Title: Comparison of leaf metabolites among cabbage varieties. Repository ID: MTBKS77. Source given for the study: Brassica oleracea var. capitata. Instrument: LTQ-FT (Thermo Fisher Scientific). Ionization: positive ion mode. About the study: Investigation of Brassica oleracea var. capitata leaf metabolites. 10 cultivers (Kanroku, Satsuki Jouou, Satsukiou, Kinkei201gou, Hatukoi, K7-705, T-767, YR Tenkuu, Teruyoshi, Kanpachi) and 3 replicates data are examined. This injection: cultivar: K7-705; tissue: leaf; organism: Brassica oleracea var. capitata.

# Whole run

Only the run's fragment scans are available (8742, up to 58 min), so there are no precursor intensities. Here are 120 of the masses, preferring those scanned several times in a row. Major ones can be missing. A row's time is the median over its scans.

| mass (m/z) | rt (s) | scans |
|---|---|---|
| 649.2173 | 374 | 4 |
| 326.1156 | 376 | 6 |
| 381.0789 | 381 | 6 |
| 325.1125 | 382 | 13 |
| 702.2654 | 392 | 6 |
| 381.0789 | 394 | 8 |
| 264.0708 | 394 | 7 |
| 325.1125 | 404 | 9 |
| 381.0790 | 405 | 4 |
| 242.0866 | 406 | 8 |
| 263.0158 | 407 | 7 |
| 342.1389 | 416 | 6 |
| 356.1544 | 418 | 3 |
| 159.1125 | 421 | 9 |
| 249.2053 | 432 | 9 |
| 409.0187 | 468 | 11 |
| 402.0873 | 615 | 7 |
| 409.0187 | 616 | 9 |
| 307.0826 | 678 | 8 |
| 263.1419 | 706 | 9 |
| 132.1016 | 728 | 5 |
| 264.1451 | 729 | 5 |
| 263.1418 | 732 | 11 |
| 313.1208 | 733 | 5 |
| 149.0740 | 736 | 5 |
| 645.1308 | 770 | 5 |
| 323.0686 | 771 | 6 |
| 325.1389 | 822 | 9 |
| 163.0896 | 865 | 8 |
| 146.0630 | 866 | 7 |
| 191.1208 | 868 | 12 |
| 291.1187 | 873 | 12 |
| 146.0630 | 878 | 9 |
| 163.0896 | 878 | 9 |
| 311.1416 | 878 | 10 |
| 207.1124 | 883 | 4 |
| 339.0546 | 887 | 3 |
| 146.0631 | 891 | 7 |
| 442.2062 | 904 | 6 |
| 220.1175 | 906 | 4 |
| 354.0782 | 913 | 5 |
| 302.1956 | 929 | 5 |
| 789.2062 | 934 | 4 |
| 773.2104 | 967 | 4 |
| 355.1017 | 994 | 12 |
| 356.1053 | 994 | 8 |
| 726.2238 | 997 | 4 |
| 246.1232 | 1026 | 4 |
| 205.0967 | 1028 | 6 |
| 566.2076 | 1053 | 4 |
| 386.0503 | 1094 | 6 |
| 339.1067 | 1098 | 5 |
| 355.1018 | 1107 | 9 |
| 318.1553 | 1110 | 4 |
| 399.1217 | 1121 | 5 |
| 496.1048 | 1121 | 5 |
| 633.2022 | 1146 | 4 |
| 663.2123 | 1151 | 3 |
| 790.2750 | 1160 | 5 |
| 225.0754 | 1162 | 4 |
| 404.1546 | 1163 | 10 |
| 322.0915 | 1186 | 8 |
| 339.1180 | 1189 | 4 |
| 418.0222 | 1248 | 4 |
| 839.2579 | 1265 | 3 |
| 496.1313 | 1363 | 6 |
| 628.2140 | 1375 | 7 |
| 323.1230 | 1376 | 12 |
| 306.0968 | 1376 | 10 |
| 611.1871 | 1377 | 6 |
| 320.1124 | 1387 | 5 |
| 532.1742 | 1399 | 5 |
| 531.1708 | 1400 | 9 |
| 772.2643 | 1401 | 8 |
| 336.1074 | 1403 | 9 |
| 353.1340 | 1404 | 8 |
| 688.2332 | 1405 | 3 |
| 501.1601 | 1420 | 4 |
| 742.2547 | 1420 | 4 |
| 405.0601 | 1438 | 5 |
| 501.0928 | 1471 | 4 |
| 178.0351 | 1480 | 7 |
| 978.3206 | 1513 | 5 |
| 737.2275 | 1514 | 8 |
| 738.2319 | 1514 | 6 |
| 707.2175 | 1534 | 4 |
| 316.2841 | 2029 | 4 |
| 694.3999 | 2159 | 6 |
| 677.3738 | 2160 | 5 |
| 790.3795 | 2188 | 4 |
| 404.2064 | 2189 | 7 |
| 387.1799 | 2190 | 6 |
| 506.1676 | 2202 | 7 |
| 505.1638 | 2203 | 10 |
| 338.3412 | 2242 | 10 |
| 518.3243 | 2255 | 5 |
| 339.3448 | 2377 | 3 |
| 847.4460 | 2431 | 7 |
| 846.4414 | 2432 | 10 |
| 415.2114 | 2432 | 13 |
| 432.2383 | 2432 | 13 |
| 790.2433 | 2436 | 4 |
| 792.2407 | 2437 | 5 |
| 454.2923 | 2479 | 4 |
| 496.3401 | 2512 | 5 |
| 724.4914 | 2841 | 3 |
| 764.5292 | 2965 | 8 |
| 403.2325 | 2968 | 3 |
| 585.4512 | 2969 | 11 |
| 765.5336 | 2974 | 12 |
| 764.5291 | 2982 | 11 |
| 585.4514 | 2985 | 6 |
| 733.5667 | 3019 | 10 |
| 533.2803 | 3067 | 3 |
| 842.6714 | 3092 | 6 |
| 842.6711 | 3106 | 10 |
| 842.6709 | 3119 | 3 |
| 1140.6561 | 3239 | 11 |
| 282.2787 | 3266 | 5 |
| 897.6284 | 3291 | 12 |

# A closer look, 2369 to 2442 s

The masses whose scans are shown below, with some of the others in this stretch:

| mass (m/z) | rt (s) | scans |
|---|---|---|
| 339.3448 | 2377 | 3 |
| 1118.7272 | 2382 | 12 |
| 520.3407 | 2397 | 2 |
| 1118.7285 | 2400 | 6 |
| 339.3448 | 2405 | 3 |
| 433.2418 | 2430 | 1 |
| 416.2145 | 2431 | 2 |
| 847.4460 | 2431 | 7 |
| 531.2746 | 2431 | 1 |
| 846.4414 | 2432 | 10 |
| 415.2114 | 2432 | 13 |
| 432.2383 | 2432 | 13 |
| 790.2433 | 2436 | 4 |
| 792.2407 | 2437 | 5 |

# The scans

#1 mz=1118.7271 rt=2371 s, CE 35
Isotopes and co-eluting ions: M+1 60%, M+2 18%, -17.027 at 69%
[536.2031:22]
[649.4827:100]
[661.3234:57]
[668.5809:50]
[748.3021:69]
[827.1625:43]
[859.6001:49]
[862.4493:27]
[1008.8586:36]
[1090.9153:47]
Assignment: Best ion formula, uncertain: C60H96N9O11+. This ion alone may not settle the call.
Peaks: m/z 862.4493 C43H60N9O10+

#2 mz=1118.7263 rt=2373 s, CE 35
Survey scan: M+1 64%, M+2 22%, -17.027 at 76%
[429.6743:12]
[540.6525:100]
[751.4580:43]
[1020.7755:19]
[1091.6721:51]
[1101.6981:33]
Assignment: Best ion formula, uncertain: C60H96N9O11+. This ion alone may not settle the call. Much of the strong signal is not assigned to this ion.

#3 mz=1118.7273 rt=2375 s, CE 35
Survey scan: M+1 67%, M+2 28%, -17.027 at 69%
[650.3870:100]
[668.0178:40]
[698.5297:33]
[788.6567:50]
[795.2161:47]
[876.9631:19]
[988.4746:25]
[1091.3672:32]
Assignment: Best ion formula, uncertain: C60H96N9O11+. This ion alone may not settle the call.

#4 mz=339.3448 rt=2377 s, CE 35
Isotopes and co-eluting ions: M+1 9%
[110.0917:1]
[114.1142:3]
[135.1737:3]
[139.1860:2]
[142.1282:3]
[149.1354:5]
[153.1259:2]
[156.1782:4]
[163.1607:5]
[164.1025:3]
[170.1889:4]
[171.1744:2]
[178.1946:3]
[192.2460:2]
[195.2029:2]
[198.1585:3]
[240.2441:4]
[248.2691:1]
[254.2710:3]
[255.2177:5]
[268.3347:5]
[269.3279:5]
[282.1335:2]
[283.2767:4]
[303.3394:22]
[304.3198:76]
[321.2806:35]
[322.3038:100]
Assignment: Best ion formula, uncertain: C22H44NO+. The selected precursor is its M+1 isotope peak.

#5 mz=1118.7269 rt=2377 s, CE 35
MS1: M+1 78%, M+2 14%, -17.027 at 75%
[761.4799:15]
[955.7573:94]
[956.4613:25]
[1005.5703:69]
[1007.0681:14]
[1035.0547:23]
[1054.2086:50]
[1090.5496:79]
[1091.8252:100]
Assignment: Best ion formula, uncertain: C60H96N9O11+. This ion alone may not settle the call. Much of the strong signal is not assigned to this ion.

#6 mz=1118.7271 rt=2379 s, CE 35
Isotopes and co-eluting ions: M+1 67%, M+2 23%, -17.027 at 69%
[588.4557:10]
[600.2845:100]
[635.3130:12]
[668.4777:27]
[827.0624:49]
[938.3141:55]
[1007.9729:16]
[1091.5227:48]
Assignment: Best ion formula, uncertain: C60H96N9O11+. This ion alone may not settle the call. Much of the strong signal is not assigned to this ion.

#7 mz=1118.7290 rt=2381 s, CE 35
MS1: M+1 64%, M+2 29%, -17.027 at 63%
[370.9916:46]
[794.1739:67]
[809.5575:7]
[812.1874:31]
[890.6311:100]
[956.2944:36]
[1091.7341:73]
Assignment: Best ion formula, uncertain: C60H96N9O11+. This ion alone may not settle the call. Much of the strong signal is not assigned to this ion.

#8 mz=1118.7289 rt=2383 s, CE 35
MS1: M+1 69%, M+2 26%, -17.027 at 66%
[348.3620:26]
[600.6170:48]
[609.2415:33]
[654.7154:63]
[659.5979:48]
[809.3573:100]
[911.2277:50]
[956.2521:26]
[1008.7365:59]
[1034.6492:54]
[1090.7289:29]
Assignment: Best ion formula, uncertain: C60H96N9O11+. This ion alone may not settle the call.

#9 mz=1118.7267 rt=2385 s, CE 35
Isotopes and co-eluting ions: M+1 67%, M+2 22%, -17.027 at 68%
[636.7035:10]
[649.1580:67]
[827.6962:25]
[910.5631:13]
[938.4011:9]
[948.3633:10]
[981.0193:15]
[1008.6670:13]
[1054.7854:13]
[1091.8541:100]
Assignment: Best ion formula, uncertain: C60H96N9O11+. This ion alone may not settle the call. Much of the strong signal is not assigned to this ion.

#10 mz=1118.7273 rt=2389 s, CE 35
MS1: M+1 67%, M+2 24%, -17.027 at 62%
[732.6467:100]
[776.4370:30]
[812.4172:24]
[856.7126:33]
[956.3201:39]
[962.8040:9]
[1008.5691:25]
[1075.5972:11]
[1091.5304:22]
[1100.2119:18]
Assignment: Best ion formula, uncertain: C60H96N9O11+. This ion alone may not settle the call.
Peaks: m/z 812.4172 C40H58N7O11+

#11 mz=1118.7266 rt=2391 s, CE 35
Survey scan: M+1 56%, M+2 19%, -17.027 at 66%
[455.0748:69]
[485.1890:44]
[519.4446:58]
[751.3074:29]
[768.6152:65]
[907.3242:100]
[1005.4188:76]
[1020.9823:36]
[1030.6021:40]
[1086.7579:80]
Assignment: Best ion formula, uncertain: C60H96N9O11+. This ion alone may not settle the call.
Peaks: m/z 751.3074 C35H43N8O11+

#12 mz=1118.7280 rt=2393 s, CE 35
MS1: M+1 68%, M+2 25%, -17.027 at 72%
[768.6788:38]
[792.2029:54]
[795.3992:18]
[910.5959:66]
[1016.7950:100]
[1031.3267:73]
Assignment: Best ion formula, uncertain: C60H96N9O11+. This ion alone may not settle the call. Much of the strong signal is not assigned to this ion.

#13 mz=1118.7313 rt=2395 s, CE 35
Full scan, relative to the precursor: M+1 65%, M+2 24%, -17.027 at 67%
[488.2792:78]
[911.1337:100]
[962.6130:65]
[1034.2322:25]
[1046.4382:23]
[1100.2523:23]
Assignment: Best ion formula, uncertain: C60H96N9O11+. This ion alone may not settle the call. Much of the strong signal is not assigned to this ion.

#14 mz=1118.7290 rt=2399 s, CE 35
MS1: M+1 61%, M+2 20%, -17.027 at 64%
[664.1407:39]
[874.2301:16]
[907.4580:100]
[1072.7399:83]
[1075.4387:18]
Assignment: Best ion formula, uncertain: C60H96N9O11+. This ion alone may not settle the call. Much of the strong signal is not assigned to this ion.

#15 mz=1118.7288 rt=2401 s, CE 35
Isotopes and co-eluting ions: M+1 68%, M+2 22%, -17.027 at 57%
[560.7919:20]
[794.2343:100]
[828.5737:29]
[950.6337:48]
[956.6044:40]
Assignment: Best ion formula, uncertain: C60H96N9O11+. This ion alone may not settle the call. Much of the strong signal is not assigned to this ion.

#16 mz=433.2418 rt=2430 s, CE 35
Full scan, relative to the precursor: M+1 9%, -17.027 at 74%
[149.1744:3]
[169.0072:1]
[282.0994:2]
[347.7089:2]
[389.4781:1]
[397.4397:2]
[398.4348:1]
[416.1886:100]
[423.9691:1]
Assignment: Best ion formula, uncertain: C24H34NO6+. The selected precursor is its M+1 isotope peak.

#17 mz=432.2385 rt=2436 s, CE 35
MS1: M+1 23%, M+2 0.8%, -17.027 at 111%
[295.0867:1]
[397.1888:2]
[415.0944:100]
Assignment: Best ion formula, uncertain: C24H34NO6+. This scan alone may not settle the call. Much of the strong signal is not assigned to this ion.

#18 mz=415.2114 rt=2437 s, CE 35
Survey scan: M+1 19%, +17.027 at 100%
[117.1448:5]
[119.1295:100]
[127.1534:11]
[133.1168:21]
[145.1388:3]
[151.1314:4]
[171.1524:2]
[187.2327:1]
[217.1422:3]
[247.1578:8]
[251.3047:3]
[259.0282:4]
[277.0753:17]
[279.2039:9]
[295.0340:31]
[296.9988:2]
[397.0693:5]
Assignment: Best ion formula, uncertain: C24H31O6+. This ion alone may not settle the call. Much of the strong signal is not assigned to this ion.

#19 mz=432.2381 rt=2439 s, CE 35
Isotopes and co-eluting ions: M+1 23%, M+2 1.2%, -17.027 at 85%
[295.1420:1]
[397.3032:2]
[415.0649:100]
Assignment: Best ion formula, uncertain: C24H34NO6+. This scan alone may not settle the call. Much of the strong signal is not assigned to this ion.

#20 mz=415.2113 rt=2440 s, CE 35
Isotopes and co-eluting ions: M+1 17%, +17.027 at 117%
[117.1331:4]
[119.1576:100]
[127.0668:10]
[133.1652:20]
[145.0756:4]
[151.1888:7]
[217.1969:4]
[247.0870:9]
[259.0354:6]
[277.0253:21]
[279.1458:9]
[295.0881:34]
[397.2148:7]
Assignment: Best ion formula, uncertain: C24H31O6+. This ion alone may not settle the call. Much of the strong signal is not assigned to this ion.

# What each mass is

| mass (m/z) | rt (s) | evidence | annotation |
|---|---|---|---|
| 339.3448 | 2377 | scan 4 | perhaps an isotope peak of C22H44NO+ |
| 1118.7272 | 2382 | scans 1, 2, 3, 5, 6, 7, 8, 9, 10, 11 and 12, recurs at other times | tentatively C60H96N9O11+ (perhaps background, or a peak's tail) |
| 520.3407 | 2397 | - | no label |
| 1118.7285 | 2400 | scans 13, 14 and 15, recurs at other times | tentatively C60H96N9O11+ (the spectrum may be mixed) (perhaps background, or a peak's tail) |
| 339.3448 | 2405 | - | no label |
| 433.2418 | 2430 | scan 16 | perhaps an isotope peak of C24H34NO6+ |
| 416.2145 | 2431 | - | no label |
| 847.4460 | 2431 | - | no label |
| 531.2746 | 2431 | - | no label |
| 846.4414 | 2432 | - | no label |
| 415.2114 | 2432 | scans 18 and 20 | tentatively C24H31O6+ (the spectrum may be mixed) |
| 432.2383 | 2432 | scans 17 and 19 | tentatively C24H34NO6+ (the spectrum may be mixed) |
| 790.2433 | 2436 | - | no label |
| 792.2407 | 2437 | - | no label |